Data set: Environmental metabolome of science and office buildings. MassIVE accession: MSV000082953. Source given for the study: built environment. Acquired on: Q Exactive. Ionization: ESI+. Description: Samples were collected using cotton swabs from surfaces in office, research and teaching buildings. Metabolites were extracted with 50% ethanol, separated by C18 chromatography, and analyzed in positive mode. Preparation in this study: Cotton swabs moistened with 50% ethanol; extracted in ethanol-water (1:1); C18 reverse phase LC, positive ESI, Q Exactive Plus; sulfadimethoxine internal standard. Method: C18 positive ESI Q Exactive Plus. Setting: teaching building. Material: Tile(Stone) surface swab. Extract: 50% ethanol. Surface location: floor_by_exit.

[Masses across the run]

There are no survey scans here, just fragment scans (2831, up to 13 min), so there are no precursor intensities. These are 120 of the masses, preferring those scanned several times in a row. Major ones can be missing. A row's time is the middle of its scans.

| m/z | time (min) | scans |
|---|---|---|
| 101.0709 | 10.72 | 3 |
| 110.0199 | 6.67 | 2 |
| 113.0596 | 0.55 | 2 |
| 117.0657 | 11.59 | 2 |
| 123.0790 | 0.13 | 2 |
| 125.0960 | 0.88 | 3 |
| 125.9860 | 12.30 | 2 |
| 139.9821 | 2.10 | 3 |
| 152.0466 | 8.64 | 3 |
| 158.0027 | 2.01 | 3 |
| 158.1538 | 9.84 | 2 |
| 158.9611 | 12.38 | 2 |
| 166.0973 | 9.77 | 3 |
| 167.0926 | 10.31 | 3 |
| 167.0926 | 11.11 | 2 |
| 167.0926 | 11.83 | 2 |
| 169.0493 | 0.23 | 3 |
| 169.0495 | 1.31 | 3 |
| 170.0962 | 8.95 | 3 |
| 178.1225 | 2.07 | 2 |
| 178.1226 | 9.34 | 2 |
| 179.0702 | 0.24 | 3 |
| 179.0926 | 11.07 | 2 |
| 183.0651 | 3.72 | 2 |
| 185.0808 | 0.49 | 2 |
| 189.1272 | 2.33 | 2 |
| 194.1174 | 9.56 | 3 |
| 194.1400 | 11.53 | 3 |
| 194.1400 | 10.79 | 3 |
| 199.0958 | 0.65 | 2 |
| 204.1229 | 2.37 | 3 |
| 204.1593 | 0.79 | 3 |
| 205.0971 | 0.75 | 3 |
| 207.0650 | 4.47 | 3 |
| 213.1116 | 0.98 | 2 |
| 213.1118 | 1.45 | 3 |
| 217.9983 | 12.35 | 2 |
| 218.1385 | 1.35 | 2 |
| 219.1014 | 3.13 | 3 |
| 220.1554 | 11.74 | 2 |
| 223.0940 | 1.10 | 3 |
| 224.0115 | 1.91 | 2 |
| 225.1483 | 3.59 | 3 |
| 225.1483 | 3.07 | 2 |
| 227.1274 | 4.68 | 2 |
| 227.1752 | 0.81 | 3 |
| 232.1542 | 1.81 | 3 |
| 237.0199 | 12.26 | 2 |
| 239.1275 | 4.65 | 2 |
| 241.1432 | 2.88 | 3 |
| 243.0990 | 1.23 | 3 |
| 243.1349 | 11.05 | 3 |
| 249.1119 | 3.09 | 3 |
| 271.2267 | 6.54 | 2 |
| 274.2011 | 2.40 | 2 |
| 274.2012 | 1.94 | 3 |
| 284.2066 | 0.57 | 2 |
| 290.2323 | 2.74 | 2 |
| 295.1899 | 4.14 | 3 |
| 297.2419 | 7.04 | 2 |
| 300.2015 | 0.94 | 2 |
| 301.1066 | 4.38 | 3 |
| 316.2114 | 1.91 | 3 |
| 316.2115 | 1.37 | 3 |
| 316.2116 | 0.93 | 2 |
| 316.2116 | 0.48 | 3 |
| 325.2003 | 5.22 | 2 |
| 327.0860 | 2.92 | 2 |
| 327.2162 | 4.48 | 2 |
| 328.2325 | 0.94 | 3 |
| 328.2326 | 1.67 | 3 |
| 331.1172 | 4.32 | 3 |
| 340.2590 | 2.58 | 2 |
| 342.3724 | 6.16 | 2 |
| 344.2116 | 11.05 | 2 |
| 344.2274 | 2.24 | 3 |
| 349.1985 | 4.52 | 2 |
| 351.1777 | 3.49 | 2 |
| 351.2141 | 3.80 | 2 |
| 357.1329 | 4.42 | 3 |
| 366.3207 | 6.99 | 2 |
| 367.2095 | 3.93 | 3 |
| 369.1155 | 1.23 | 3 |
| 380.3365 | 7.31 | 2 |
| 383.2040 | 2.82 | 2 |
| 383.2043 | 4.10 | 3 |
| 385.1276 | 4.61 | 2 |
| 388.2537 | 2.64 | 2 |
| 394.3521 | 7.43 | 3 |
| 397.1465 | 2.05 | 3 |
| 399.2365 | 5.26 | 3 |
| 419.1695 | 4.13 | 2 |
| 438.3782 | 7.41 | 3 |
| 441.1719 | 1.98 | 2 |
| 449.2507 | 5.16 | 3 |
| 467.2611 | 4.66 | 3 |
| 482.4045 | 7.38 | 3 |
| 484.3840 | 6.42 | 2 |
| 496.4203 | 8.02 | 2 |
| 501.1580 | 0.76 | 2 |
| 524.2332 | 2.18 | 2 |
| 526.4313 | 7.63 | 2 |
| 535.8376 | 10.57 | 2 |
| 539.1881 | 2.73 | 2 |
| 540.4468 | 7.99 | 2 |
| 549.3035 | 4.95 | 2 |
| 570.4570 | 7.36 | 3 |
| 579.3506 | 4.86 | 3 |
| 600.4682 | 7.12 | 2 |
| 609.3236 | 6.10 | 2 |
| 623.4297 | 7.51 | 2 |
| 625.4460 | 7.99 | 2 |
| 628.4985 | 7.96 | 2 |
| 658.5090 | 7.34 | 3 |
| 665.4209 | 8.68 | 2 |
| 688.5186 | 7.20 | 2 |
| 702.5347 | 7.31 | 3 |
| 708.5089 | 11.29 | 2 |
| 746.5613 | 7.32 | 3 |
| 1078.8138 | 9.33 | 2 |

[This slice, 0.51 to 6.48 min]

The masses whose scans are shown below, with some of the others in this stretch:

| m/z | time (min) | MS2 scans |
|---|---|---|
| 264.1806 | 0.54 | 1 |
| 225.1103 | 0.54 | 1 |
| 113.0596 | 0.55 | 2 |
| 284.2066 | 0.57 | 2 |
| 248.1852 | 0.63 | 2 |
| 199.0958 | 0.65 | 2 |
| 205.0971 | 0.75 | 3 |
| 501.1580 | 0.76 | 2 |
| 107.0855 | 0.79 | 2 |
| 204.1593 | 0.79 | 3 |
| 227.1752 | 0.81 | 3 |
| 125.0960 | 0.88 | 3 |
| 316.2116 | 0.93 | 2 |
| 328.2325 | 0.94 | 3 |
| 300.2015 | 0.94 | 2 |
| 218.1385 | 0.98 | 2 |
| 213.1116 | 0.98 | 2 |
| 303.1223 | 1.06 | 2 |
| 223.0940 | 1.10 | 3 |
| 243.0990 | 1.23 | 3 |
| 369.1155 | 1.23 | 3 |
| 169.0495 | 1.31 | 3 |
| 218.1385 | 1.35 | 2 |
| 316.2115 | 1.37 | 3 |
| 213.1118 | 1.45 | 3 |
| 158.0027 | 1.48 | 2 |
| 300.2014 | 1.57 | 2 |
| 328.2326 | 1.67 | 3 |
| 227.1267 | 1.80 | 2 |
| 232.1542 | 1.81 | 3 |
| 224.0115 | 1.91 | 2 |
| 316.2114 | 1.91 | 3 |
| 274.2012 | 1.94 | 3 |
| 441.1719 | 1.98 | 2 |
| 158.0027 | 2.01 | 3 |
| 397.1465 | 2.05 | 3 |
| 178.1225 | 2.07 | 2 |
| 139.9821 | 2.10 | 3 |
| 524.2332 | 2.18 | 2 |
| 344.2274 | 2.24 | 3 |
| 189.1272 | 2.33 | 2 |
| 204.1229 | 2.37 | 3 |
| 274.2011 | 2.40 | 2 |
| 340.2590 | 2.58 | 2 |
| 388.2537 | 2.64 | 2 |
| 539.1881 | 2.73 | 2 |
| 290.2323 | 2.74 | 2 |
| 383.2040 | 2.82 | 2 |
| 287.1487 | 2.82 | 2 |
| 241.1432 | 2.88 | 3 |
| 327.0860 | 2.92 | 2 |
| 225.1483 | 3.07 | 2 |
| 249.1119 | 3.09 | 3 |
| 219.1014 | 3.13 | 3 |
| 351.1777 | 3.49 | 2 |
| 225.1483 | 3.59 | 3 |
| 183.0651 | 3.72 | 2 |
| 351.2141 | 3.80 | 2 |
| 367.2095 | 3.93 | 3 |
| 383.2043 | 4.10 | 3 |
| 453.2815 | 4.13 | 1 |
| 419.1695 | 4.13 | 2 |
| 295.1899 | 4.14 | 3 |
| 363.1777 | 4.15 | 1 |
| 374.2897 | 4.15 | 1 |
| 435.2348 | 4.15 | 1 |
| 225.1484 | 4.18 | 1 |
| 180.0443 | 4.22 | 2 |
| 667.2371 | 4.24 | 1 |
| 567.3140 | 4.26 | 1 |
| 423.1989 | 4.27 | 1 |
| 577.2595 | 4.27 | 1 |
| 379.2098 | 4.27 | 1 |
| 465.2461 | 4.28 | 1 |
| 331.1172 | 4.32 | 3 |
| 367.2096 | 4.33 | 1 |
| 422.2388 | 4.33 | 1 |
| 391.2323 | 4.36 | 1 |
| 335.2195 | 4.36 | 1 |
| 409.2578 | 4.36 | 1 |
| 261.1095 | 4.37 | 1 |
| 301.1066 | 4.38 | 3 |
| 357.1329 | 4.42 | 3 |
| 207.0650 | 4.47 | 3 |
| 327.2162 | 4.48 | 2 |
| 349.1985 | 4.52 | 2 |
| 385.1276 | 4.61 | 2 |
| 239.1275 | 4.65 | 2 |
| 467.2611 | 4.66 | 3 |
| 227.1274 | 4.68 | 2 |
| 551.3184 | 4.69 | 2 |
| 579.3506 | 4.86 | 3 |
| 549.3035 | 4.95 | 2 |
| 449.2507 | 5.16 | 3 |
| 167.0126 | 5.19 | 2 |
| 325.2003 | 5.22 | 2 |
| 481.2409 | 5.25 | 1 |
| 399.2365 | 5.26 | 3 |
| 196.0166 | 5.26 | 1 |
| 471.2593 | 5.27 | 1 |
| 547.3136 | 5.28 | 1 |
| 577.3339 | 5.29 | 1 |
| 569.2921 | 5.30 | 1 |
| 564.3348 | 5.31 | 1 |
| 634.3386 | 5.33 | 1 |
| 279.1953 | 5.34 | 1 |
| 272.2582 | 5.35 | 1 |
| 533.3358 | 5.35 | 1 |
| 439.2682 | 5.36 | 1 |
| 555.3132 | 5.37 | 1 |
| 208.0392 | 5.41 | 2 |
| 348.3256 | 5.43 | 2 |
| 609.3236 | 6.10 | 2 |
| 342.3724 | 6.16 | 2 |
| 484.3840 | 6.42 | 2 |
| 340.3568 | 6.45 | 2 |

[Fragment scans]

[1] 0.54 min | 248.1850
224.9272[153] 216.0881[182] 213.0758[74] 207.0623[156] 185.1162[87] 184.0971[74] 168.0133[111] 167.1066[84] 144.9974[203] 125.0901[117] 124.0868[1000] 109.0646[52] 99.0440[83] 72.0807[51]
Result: Best ion formula, uncertain: C12H26NO4+. This scan alone may not settle the call.

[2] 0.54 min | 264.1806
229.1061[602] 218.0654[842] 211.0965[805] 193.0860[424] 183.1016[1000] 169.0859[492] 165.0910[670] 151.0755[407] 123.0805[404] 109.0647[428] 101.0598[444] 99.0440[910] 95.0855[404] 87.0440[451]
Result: Composition C12H26NO5+; not identified further. This scan alone may not settle the call.
Peaks: 87.0440 = C4H7O2+; 95.0855 = C7H11+; 99.0440 = C5H7O2+; 101.0598 = C5H9O2+; 109.0647 = C7H9O+; 123.0805 = C8H11O+; 151.0755 = C9H11O2+; 165.0910 = C10H13O2+; 169.0859 = C9H13O3+; 183.1016 = C10H15O3+

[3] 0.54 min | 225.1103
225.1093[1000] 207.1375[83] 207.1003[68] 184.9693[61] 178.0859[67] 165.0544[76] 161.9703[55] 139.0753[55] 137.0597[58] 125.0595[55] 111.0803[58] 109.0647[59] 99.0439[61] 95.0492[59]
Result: Best ion formula, uncertain: C10H18NaO4+.
Peaks: 95.0492 = C6H7O+; 99.0439 = C5H7O2+; 109.0647 = C7H9O+; 111.0803 = C7H11O+; 125.0595 = C7H9O2+; 137.0597 = C8H9O2+; 139.0753 = C8H11O2+; 225.1093 = C10H18NaO4+ (precursor)

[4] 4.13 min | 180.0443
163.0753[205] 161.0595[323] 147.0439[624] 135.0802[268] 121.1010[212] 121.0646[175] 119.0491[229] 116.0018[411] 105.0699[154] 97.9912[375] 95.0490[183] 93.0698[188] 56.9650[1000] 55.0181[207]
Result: Small ions: 105.0699 C8H9+, 55.0181 C3H3O+. No confident formula. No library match.

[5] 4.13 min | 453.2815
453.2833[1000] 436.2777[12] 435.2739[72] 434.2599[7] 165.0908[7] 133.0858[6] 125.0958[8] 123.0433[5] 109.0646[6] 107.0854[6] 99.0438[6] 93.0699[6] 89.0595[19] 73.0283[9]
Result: C23H42NaO7+; most likely C23H42O7 as [M+Na]+. No structure assigned.

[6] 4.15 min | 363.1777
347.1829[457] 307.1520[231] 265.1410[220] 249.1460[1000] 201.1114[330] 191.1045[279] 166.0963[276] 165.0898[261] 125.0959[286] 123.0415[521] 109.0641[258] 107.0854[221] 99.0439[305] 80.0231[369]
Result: Best ion formula, uncertain: C18H28NaO6+. This ion alone may not settle the call.
Peaks: 99.0439 = C5H7O2+; 107.0854 = C8H11+; 109.0641 = C7H9O+; 123.0415 = C5H8NaO2+; 125.0959 = C8H13O+; 191.1045 = C10H16NaO2+; 201.1114 = C10H17O4+; 249.1460 = C13H22NaO3+; 265.1410 = C13H22NaO4+ (loss of C5H6O2); 307.1520 = C15H24NaO5+ (loss of C3H4O)

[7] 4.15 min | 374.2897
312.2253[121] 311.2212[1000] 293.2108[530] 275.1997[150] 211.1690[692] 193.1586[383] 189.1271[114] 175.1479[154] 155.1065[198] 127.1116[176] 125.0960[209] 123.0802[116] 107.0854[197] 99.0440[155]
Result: Composition C20H40NO5+; not identified further. This scan alone may not settle the call.
Peaks: 99.0440 = C5H7O2+; 107.0854 = C8H11+; 123.0802 = C8H11O+; 125.0960 = C8H13O+; 127.1116 = C8H15O+; 155.1065 = C9H15O2+; 175.1479 = C13H19+; 189.1271 = C13H17O+; 193.1586 = C13H21O+; 211.1690 = C13H23O2+; 275.1997 = C18H27O2+; 293.2108 = C18H29O3+; 311.2212 = C18H31O4+

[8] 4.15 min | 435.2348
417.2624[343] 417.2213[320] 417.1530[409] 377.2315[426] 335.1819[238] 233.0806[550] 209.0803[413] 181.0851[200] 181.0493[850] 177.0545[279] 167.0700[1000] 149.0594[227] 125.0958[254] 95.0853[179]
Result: Tentative formulas, best first: C22H36NaO7+ 0.60. If right, neutral C22H36O7, [M+Na]+. If C22H36NaO7+: peaks explained: 377.2315 C22H33O5+, 335.1819 C17H28NaO5+, 233.0806 C13H13O4+, 209.0803 C11H13O4+, 181.0851 C10H13O3+, 181.0493 C9H9O4+, 177.0545 C10H9O3+, 167.0700 C9H11O3+, 149.0594 C9H9O2+, 125.0958 C8H13O+, 95.0853 C7H11+. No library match.

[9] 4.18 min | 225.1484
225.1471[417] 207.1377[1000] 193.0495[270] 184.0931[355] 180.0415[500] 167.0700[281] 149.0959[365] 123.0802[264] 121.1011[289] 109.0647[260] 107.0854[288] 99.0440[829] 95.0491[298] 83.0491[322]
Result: C13H21O3+; most likely C13H20O3 as [M+H]+. No structure assigned.
Peaks: 83.0491 = C5H7O+; 95.0491 = C6H7O+; 99.0440 = C5H7O2+; 107.0854 = C8H11+; 109.0647 = C7H9O+; 121.1011 = C9H13+; 123.0802 = C8H11O+; 149.0959 = C10H13O+ (loss of C3H8O2); 167.0700 = C9H11O3+ (loss of C4H10); 207.1377 = C13H19O2+ (loss of H2O); 225.1471 = C13H21O3+ (precursor)

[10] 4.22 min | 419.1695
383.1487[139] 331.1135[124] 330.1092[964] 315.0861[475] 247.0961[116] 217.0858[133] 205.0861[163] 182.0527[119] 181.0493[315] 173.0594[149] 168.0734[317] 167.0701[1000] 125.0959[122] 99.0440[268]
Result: [M+H]+ of C22H26O8; best candidate, uncertain: syringaresinol, COc1cc(C2OCC3C(c4cc(OC)c(O)c(OC)c4)OCC23)cc(OC)c1O.
Peaks: 99.0440 = C5H7O2+; 125.0959 = C8H13O+; 167.0701 = C9H11O3+; 173.0594 = C11H9O2+; 181.0493 = C9H9O4+; 205.0861 = C12H13O3+; 217.0858 = C13H13O3+; 247.0961 = C14H15O4+; 315.0861 = C17H15O6+; 330.1092 = C18H18O6+•; 383.1487 = C22H23O6+ (loss of 2 H2O)
Chance of each structure for C22H26O8 [M+H]+: syringaresinol, COc1cc(C2OCC3C(c4cc(OC)c(O)c(OC)c4)OCC23)cc(OC)c1O: 0.60; COc1cc(O)cc(OC)c1C1OCC2C(c3c(OC)cc(O)cc3OC)OCC12: 0.03; something else: 0.37

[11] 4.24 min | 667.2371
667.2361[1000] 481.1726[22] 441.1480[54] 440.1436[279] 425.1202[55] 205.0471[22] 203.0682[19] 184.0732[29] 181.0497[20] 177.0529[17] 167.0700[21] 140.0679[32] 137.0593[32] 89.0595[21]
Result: [M+Na]+ of C33H40O13; a weak lead is COc1cc(C(O)C(CO)Oc2c(OC)cc(C3OCC4C(c5cc(OC)c(O)c(OC)c5)OCC34)cc2OC)cc(OC)c1O or something close to it. Class: Furanoid lignans.
Peaks: 89.0595 = C4H9O2+; 137.0593 = C8H9O2+; 167.0700 = C9H11O3+; 177.0529 = C8H10NaO3+; 181.0497 = C9H9O4+; 203.0682 = C10H12NaO3+; 205.0471 = C9H10NaO4+; 425.1202 = C21H22NaO8+; 440.1436 = C22H25NaO8+•; 667.2361 = C33H40NaO13+ (precursor)
Chance of each structure for C33H40O13 [M+Na]+: COc1cc(C(O)C(CO)Oc2c(OC)cc(C3OCC4C(c5cc(OC)c(O)c(OC)c5)OCC34)cc2OC)cc(OC)c1O: 0.32; COc1cc(C2OCC3C(c4cc(OC)c(OC(CO)C(O)c5ccc(OC)c(O)c5OC)c(OC)c4)OCC23)cc(OC)c1O: 0.21; something else: 0.47

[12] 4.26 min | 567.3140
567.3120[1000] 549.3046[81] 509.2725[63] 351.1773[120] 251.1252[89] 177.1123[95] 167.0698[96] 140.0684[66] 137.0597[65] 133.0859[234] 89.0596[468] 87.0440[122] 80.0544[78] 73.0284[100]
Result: C28H48NaO10+; most likely C28H48O10 as [M+Na]+. No structure assigned. This scan alone may not settle the call.
Peaks: 73.0284 = C3H5O2+; 87.0440 = C4H7O2+; 89.0596 = C4H9O2+; 133.0859 = C6H13O3+; 137.0597 = C8H9O2+; 167.0698 = C9H11O3+; 177.1123 = C8H17O4+; 251.1252 = C12H20NaO4+; 351.1773 = C17H28NaO6+; 567.3120 = C28H48NaO10+ (precursor)

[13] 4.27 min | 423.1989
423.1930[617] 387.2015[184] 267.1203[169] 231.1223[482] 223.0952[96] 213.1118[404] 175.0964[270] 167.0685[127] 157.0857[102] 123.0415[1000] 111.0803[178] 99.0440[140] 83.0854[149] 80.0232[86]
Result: Best ion formula, uncertain: C20H32NaO8+. This ion alone may not settle the call.
Peaks: 83.0854 = C6H11+; 99.0440 = C5H7O2+; 111.0803 = C7H11O+; 123.0415 = C5H8NaO2+; 157.0857 = C8H13O3+; 167.0685 = C7H12NaO3+; 175.0964 = C8H15O4+; 213.1118 = C11H17O4+; 231.1223 = C11H19O5+; 267.1203 = C12H20NaO5+; 387.2015 = C19H31O8+ (loss of CHNa)

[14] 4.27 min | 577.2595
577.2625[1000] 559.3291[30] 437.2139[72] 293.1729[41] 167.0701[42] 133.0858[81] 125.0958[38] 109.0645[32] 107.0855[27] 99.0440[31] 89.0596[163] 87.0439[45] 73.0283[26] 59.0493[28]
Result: Small ions: 167.0701 C9H11O3+, 133.0858 C6H13O3+, 125.0958 C8H13O+, 109.0645 C7H9O+, 107.0855 C8H11+, 99.0440 C5H7O2+, 89.0596 C4H9O2+, 87.0439 C4H7O2+, 73.0283 C3H5O2+, 59.0493 C3H7O+. No confident formula. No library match.

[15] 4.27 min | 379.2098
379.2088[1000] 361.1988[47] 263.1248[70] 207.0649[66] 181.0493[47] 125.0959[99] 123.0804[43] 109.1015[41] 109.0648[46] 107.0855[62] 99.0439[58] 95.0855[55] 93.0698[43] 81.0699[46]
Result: Best ion formula, uncertain: C19H32NaO6+. This ion alone may not settle the call.
Peaks: 81.0699 = C6H9+; 93.0698 = C7H9+; 95.0855 = C7H11+; 99.0439 = C5H7O2+; 107.0855 = C8H11+; 109.0648 = C7H9O+; 109.1015 = C8H13+; 123.0804 = C8H11O+; 125.0959 = C8H13O+; 181.0493 = C9H9O4+; 207.0649 = C11H11O4+; 263.1248 = C13H20NaO4+; 361.1988 = C19H30NaO5+ (loss of H2O); 379.2088 = C19H32NaO6+ (precursor)

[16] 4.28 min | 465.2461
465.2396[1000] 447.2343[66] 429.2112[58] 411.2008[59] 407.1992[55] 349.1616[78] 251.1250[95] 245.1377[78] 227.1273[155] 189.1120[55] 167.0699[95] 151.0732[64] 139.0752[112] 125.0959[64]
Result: Small ions: 139.0752 C8H11O2+, 125.0959 C8H13O+. Tentative formulas, best first: C23H38NaO8+ 0.30. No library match.

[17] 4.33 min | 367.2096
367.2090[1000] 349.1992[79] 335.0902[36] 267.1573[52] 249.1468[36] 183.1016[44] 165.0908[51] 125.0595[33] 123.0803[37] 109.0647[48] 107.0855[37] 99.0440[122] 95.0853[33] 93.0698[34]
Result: Best ion formula, uncertain: C20H31O6+.
Peaks: 93.0698 = C7H9+; 95.0853 = C7H11+; 99.0440 = C5H7O2+; 107.0855 = C8H11+; 109.0647 = C7H9O+; 123.0803 = C8H11O+; 125.0595 = C7H9O2+; 165.0908 = C10H13O2+; 183.1016 = C10H15O3+; 367.2090 = C20H31O6+ (precursor)

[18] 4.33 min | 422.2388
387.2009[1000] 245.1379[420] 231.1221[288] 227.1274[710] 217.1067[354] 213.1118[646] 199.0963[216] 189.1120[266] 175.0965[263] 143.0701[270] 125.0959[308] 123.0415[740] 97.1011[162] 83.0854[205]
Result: Best ion formula, uncertain: C19H36NO9+.
Peaks: 83.0854 = C6H11+; 97.1011 = C7H13+; 125.0959 = C8H13O+; 143.0701 = C7H11O3+; 175.0965 = C8H15O4+; 189.1120 = C9H17O4+; 199.0963 = C10H15O4+; 213.1118 = C11H17O4+; 217.1067 = C10H17O5+; 227.1274 = C12H19O4+; 231.1221 = C11H19O5+; 245.1379 = C12H21O5+; 387.2009 = C19H31O8+ (loss of H2O + NH3)

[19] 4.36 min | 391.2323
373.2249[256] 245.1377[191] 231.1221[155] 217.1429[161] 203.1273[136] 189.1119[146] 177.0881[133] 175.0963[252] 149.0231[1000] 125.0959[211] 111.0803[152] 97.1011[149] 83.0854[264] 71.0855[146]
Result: Best ion formula, uncertain: C19H35O8+.
Peaks: 71.0855 = C5H11+; 83.0854 = C6H11+; 97.1011 = C7H13+; 111.0803 = C7H11O+; 125.0959 = C8H13O+; 149.0231 = C8H5O3+; 175.0963 = C8H15O4+; 189.1119 = C9H17O4+; 203.1273 = C10H19O4+; 217.1429 = C11H21O4+; 231.1221 = C11H19O5+; 245.1377 = C12H21O5+

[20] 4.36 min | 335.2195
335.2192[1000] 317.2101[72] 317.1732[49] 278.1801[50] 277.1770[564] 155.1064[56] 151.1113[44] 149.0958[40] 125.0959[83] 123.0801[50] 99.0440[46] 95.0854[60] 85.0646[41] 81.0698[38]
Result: Precursor loses H2O to 317.2101. Small ions: 155.1064 C9H15O2+, 151.1113 C10H15O+, 149.0958 C10H13O+, 125.0959 C8H13O+, 123.0801 C8H11O+, 99.0440 C5H7O2+, 95.0854 C7H11+, 85.0646 C5H9O+, 81.0698 C6H9+. No confident formula. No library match.

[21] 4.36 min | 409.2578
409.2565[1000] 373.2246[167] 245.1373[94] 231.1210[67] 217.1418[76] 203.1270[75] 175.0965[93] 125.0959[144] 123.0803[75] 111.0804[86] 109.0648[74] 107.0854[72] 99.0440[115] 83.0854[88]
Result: Small ions: 125.0959 C8H13O+, 123.0803 C8H11O+, 111.0804 C7H11O+, 109.0648 C7H9O+, 107.0854 C8H11+, 99.0440 C5H7O2+, 83.0854 C6H11+. No confident formula. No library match.

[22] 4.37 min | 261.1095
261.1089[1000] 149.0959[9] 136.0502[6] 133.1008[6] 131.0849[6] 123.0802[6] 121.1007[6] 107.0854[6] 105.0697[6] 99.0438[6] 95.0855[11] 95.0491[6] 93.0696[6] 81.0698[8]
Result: C13H18NaO4+; most likely C13H18O4 as [M+Na]+. No structure assigned.
Peaks: 81.0698 = C6H9+; 93.0696 = C7H9+; 95.0491 = C6H7O+; 95.0855 = C7H11+; 99.0438 = C5H7O2+; 105.0697 = C8H9+; 107.0854 = C8H11+; 121.1007 = C9H13+; 123.0802 = C8H11O+; 131.0849 = C10H11+; 133.1008 = C10H13+; 149.0959 = C10H13O+; 261.1089 = C13H18NaO4+ (precursor)

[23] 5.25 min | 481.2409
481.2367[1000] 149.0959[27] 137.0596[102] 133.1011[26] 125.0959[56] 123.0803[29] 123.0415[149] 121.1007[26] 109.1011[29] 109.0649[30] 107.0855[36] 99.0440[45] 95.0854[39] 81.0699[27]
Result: Small ions: 149.0959 C10H13O+, 137.0596 C8H9O2+, 133.1011 C10H13+, 125.0959 C8H13O+, 123.0803 C8H11O+, 121.1007 C9H13+, 109.1011 C8H13+, 109.0649 C7H9O+, 107.0855 C8H11+, 99.0440 C5H7O2+, 95.0854 C7H11+, 81.0699 C6H9+. Tentative formulas, best first: C23H38NaO9+ 0.14. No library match.

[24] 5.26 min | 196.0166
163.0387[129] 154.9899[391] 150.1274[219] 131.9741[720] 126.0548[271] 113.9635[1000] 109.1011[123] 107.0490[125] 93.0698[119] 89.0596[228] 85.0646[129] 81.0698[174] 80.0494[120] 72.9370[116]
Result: Probably not a sample metabolite as such: iron adduct ion, FeC6H10N3O+. This scan alone may not settle the call.

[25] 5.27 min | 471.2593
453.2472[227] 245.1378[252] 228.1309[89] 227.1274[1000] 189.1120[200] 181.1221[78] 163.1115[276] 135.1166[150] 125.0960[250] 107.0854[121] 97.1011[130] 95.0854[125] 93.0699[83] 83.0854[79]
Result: C24H39O9+; most likely C24H38O9 as [M+H]+. No structure assigned.
Peaks: 83.0854 = C6H11+; 93.0699 = C7H9+; 95.0854 = C7H11+; 97.1011 = C7H13+; 107.0854 = C8H11+; 125.0960 = C8H13O+; 135.1166 = C10H15+; 163.1115 = C11H15O+; 181.1221 = C11H17O2+; 189.1120 = C9H17O4+; 227.1274 = C12H19O4+; 245.1378 = C12H21O5+; 453.2472 = C24H37O8+ (loss of H2O)

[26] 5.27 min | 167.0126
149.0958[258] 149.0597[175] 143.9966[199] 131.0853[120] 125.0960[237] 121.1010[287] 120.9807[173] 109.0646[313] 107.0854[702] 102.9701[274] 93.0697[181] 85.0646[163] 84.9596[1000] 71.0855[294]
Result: Probably not a sample metabolite as such: calcium adduct ion, CaC5H7N2O2+. This scan alone may not settle the call.

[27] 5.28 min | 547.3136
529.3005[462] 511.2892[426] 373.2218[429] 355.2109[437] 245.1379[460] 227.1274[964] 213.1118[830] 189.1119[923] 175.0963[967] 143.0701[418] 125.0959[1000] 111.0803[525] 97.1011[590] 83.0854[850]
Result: Small ions: 143.0701 C7H11O3+, 125.0959 C8H13O+, 111.0803 C7H11O+, 97.1011 C7H13+, 83.0854 C6H11+. Tentative formulas, best first: C31H44N2NaO5+ 0.13; C28H43N4O7+ 0.08. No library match.

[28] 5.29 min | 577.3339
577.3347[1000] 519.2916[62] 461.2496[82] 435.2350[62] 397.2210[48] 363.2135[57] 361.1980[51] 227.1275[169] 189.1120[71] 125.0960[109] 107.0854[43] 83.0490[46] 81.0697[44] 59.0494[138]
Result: Best ion formula, uncertain: C30H50NaO9+.
Peaks: 59.0494 = C3H7O+; 81.0697 = C6H9+; 83.0490 = C5H7O+; 107.0854 = C8H11+; 125.0960 = C8H13O+; 189.1120 = C9H17O4+; 227.1275 = C12H19O4+; 361.1980 = C19H30NaO5+; 363.2135 = C19H32NaO5+; 397.2210 = C21H33O7+; 435.2350 = C22H36NaO7+; 461.2496 = C24H38NaO7+; 519.2916 = C27H44NaO8+ (loss of C3H6O); 577.3347 = C30H50NaO9+ (precursor)

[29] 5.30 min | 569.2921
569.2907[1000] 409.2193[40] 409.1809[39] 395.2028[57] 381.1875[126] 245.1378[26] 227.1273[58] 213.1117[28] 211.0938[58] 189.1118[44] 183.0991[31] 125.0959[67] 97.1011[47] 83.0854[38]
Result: Best ion formula, uncertain: C27H46NaO11+.
Peaks: 83.0854 = C6H11+; 97.1011 = C7H13+; 125.0959 = C8H13O+; 183.0991 = C8H16NaO3+; 189.1118 = C9H17O4+; 211.0938 = C9H16NaO4+; 213.1117 = C11H17O4+; 227.1273 = C12H19O4+; 245.1378 = C12H21O5+; 381.1875 = C18H30NaO7+; 395.2028 = C19H32NaO7+; 409.2193 = C20H34NaO7+; 569.2907 = C27H46NaO11+ (precursor)

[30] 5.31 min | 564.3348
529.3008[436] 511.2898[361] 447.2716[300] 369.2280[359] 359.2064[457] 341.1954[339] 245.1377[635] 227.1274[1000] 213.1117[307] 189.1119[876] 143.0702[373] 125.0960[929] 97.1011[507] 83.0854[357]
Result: Best ion formula, uncertain: C27H50NO11+.
Peaks: 83.0854 = C6H11+; 97.1011 = C7H13+; 125.0960 = C8H13O+; 143.0702 = C7H11O3+; 189.1119 = C9H17O4+; 213.1117 = C11H17O4+; 227.1274 = C12H19O4+; 245.1377 = C12H21O5+; 341.1954 = C18H29O6+; 359.2064 = C18H31O7+; 511.2898 = C27H43O9+ (loss of 2 H2O + NH3); 529.3008 = C27H45O10+ (loss of H2O + NH3)

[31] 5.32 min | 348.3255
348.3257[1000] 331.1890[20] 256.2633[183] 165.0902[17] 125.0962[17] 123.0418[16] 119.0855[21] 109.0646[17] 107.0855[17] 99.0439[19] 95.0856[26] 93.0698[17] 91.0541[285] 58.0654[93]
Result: C23H42NO+; most likely C23H42NO as [M]+. No structure assigned. Class: Benzene and substituted derivatives.
Peaks: 58.0654 = C3H8N+; 91.0541 = C7H7+; 93.0698 = C7H9+; 95.0856 = C7H11+; 107.0855 = C8H11+; 109.0646 = C7H9O+; 119.0855 = C9H11+; 125.0962 = C8H13O+; 256.2633 = C16H34NO+ (loss of C7H8); 348.3257 = C23H42NO+ (precursor)

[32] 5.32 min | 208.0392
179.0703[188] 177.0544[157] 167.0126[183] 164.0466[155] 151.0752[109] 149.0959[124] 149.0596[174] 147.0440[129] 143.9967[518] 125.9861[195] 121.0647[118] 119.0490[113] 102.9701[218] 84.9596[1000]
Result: Probably not a sample metabolite as such: calcium adduct ion, CaC7H10N3O2+. This scan alone may not settle the call.

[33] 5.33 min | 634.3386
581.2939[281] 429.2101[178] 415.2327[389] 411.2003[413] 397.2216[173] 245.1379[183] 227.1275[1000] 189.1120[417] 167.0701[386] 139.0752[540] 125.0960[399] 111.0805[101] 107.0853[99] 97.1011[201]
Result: Small ions: 167.0701 C9H11O3+, 139.0752 C8H11O2+, 125.0960 C8H13O+, 111.0805 C7H11O+, 107.0853 C8H11+, 97.1011 C7H13+. Tentative formulas, best first: C34H52NO8S+ 0.13. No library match.

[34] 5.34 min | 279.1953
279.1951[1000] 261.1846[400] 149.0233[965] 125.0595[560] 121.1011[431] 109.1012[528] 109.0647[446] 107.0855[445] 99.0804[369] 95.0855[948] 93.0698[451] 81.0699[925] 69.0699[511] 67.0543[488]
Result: C17H27O3+; most likely C17H26O3 as [M+H]+. No structure assigned.
Peaks: 67.0543 = C5H7+; 69.0699 = C5H9+; 81.0699 = C6H9+; 93.0698 = C7H9+; 95.0855 = C7H11+; 99.0804 = C6H11O+; 107.0855 = C8H11+; 109.0647 = C7H9O+; 109.1012 = C8H13+; 121.1011 = C9H13+; 125.0595 = C7H9O2+; 261.1846 = C17H25O2+ (loss of H2O); 279.1951 = C17H27O3+ (precursor)

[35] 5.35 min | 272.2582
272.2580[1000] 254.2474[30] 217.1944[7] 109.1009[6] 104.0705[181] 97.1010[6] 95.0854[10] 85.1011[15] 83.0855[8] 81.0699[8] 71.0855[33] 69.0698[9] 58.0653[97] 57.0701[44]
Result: [M+H]+ of C16H33NO2; probably 2-(Dodecyldimethylammonio)acetate, CCCCCCCCCCCC[N+](C)(C)CC(=O)[O-] or a near isomer. Class: Carboxylic acids and derivatives.
Peaks: 57.0701 = C4H9+; 58.0653 = C3H8N+; 69.0698 = C5H9+; 71.0855 = C5H11+; 81.0699 = C6H9+; 83.0855 = C6H11+; 85.1011 = C6H13+; 95.0854 = C7H11+; 104.0705 = C4H10NO2+; 254.2474 = C16H32NO+ (loss of H2O); 272.2580 = C16H34NO2+ (precursor)

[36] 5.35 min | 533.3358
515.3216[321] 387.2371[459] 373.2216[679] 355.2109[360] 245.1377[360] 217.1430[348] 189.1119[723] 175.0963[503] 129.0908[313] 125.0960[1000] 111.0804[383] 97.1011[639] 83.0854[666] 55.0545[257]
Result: Small ions: 129.0908 C7H13O2+, 125.0960 C8H13O+, 111.0804 C7H11O+, 97.1011 C7H13+, 83.0854 C6H11+, 55.0545 C4H7+. Tentative formulas, best first: C26H50N2O7P+ 0.26. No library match.

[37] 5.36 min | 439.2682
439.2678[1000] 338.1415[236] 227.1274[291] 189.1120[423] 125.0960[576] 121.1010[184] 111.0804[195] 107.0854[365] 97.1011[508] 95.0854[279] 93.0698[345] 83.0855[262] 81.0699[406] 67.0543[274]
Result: Best ion formula, uncertain: C24H39O7+.
Peaks: 67.0543 = C5H7+; 81.0699 = C6H9+; 83.0855 = C6H11+; 93.0698 = C7H9+; 95.0854 = C7H11+; 97.1011 = C7H13+; 107.0854 = C8H11+; 111.0804 = C7H11O+; 121.1010 = C9H13+; 125.0960 = C8H13O+; 189.1120 = C9H17O4+; 227.1274 = C12H19O4+; 439.2678 = C24H39O7+ (precursor)

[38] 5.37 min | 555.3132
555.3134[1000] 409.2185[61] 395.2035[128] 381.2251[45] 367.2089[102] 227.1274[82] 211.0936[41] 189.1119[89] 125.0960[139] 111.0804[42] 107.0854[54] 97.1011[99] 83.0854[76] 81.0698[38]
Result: Best ion formula, uncertain: C27H48NaO10+.
Peaks: 81.0698 = C6H9+; 83.0854 = C6H11+; 97.1011 = C7H13+; 107.0854 = C8H11+; 111.0804 = C7H11O+; 125.0960 = C8H13O+; 189.1119 = C9H17O4+; 211.0936 = C9H16NaO4+; 227.1274 = C12H19O4+; 367.2089 = C18H32NaO6+; 381.2251 = C19H34NaO6+; 395.2035 = C19H32NaO7+; 409.2185 = C20H34NaO7+; 555.3134 = C27H48NaO10+ (precursor)

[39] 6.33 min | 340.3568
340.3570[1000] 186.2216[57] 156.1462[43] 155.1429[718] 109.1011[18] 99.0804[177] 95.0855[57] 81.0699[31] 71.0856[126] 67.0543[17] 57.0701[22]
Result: Best ion formula, uncertain: C22H46NO+.
Peaks: 71.0856 = C5H11+; 81.0699 = C6H9+; 95.0855 = C7H11+; 99.0804 = C6H11O+; 155.1429 = C10H19O+; 186.2216 = C12H28N+; 340.3570 = C22H46NO+ (precursor)
Chance of each structure for C22H46NO [M]+: CCCCCCCCCC[N+](C)(C)CCCCC(=O)CCCCC (in silico): 0.15; something else: 0.85

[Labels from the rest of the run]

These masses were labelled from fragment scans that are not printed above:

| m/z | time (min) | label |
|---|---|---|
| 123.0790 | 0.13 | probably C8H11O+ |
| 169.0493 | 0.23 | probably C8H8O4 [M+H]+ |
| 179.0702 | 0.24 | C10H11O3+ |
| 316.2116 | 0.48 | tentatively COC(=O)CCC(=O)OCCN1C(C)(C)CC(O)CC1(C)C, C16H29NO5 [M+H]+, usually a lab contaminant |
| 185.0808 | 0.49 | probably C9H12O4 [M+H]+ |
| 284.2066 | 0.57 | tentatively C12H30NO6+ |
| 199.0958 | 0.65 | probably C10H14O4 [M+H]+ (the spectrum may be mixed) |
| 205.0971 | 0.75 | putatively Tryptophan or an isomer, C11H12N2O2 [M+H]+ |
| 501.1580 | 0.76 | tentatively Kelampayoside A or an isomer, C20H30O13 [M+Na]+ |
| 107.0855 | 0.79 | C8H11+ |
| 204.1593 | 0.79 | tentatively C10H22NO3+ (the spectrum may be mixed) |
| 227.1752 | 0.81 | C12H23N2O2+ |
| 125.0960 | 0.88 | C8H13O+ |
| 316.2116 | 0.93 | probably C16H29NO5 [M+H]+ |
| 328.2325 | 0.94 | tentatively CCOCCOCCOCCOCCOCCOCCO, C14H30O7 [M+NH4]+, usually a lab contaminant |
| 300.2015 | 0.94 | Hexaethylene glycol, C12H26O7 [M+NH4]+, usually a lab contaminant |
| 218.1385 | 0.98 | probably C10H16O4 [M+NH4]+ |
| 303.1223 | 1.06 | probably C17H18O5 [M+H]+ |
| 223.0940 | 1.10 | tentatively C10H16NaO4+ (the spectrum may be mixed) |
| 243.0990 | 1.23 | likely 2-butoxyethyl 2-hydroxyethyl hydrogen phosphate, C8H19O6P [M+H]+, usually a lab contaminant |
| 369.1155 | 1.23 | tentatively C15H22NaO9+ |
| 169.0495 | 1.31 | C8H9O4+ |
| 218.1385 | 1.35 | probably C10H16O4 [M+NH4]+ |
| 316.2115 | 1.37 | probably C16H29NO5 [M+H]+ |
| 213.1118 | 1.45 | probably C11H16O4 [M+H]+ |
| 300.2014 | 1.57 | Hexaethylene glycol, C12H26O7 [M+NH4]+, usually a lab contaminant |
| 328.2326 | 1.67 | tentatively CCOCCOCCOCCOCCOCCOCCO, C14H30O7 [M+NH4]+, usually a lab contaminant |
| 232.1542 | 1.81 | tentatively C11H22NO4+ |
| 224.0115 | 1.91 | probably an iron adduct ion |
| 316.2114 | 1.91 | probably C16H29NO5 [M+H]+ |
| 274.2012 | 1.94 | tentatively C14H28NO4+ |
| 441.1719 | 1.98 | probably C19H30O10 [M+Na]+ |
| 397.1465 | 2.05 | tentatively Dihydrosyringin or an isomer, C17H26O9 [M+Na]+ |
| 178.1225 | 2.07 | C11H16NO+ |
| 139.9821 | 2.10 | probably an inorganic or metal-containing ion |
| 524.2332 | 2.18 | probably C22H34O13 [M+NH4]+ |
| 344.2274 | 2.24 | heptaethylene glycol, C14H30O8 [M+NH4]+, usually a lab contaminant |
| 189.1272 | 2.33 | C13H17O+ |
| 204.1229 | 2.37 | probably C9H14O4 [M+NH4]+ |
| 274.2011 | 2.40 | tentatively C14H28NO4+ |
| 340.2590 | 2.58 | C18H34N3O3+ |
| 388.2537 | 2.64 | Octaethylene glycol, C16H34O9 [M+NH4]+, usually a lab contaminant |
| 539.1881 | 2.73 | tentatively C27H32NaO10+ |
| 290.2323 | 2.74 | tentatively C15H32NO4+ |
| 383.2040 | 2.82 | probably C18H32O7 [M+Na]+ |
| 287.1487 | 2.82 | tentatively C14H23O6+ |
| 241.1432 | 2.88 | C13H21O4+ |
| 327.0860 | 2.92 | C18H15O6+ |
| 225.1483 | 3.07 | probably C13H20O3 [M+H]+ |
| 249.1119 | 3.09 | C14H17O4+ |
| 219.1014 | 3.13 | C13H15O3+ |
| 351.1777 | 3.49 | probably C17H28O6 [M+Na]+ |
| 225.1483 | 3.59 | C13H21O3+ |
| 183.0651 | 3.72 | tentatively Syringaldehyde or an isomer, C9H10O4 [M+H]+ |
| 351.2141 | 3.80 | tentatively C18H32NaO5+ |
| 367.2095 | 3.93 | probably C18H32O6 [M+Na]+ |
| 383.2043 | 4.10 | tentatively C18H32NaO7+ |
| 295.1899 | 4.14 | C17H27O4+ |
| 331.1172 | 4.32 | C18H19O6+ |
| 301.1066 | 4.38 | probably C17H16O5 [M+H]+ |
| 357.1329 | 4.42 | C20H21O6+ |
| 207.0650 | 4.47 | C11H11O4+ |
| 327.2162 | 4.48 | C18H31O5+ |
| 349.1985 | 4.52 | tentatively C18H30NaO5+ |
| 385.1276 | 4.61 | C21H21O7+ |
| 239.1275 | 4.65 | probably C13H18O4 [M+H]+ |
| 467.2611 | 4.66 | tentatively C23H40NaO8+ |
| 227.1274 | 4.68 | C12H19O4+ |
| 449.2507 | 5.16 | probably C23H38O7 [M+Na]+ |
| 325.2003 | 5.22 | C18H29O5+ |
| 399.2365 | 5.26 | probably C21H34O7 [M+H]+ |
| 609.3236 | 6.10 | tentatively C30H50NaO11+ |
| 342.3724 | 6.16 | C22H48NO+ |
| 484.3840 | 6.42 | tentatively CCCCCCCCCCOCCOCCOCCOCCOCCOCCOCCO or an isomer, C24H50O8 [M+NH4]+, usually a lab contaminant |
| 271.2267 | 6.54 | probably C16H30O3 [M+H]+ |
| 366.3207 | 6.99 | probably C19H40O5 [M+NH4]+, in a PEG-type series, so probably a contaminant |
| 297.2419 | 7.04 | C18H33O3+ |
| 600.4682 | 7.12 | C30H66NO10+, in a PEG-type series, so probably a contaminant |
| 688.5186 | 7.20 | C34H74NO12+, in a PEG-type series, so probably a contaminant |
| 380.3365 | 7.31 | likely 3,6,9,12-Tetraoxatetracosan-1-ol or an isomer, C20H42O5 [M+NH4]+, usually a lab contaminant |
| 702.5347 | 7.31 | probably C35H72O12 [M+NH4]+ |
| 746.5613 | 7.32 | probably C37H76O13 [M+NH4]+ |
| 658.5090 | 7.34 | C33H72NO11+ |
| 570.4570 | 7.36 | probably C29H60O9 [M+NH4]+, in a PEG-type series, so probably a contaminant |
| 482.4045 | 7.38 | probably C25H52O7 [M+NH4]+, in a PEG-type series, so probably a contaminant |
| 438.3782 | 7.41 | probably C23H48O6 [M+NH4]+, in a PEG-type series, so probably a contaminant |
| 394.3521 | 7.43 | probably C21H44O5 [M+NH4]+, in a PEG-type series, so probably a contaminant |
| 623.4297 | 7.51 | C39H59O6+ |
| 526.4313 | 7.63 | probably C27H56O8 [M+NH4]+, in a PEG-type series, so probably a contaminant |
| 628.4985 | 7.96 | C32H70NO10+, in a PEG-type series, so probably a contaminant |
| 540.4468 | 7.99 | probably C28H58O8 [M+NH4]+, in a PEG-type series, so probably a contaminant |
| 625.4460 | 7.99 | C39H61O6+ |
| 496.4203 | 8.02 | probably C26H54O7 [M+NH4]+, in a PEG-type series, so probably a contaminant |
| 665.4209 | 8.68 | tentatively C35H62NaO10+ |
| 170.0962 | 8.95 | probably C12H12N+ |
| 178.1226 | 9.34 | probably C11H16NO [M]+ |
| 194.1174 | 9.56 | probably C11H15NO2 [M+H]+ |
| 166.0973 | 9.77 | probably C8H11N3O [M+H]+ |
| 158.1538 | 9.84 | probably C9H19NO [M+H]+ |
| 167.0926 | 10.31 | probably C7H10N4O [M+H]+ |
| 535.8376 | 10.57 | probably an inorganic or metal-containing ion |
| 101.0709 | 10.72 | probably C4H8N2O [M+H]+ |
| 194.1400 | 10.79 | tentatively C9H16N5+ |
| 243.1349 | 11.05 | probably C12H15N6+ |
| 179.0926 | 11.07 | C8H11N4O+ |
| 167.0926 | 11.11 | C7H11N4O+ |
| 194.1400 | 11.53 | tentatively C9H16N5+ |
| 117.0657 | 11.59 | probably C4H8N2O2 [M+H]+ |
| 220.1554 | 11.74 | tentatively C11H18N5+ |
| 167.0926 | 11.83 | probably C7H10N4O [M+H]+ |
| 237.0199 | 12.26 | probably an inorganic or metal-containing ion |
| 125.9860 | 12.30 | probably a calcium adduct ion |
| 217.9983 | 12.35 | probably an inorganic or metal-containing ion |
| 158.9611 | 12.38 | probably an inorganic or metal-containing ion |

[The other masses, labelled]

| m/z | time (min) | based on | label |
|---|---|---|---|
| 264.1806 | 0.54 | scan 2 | probably C12H26NO5+ |
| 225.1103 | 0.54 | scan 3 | tentatively C10H18NaO4+ |
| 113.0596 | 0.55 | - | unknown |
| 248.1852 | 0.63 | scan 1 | tentatively C12H26NO4+ |
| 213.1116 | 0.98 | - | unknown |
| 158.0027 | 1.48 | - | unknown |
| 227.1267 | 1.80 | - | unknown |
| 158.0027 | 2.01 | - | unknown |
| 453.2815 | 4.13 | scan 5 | probably C23H42O7 [M+Na]+ |
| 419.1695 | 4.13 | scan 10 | tentatively syringaresinol, C22H26O8 [M+H]+ |
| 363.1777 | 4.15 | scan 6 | tentatively C18H28NaO6+ |
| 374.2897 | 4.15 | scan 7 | probably C20H40NO5+ |
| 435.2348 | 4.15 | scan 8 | unknown |
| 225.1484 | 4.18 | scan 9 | probably C13H20O3 [M+H]+ |
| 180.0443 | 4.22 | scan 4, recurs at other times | unknown (perhaps background, or a peak's tail) |
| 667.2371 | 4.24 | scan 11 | tentatively COc1cc(C(O)C(CO)Oc2c(OC)cc(C3OCC4C(c5cc(OC)c(O)c(OC)c5)OCC34)cc2OC)cc(OC)c1O or an isomer, C33H40O13 [M+Na]+ |
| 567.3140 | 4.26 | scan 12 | probably C28H48O10 [M+Na]+ |
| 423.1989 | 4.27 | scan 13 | tentatively C20H32NaO8+ |
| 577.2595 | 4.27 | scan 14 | unknown |
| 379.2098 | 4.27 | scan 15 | tentatively C19H32NaO6+ |
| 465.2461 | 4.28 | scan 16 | unknown |
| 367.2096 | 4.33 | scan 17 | tentatively C20H31O6+ |
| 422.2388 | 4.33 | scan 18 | tentatively C19H36NO9+ |
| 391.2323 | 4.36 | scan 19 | tentatively C19H35O8+ |
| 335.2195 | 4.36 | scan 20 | unknown |
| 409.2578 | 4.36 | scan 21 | unknown |
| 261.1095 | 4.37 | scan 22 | probably C13H18O4 [M+Na]+ |
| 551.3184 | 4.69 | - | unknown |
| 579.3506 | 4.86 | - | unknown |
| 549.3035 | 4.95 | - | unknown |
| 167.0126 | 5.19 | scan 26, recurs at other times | probably a calcium adduct ion (perhaps background, or a peak's tail) |
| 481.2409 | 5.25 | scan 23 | unknown |
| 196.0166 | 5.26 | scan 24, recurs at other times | probably an iron adduct ion (perhaps background, or a peak's tail) |
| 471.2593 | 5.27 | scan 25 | probably C24H38O9 [M+H]+ |
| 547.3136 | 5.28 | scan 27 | unknown |
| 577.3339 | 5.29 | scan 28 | tentatively C30H50NaO9+ |
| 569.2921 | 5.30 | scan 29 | tentatively C27H46NaO11+ |
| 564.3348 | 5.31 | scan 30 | tentatively C27H50NO11+ |
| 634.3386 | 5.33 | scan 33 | unknown |
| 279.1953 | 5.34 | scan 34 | probably C17H26O3 [M+H]+ |
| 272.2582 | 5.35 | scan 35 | likely 2-(Dodecyldimethylammonio)acetate or an isomer, C16H33NO2 [M+H]+, usually a lab contaminant |
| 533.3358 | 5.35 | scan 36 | unknown |
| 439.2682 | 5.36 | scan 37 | tentatively C24H39O7+ |
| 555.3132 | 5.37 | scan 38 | tentatively C27H48NaO10+ |
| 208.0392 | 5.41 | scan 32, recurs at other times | probably a calcium adduct ion (perhaps background, or a peak's tail) |
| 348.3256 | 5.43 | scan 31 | probably C23H42NO [M]+ |
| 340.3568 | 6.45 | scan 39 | tentatively C22H46NO+ |
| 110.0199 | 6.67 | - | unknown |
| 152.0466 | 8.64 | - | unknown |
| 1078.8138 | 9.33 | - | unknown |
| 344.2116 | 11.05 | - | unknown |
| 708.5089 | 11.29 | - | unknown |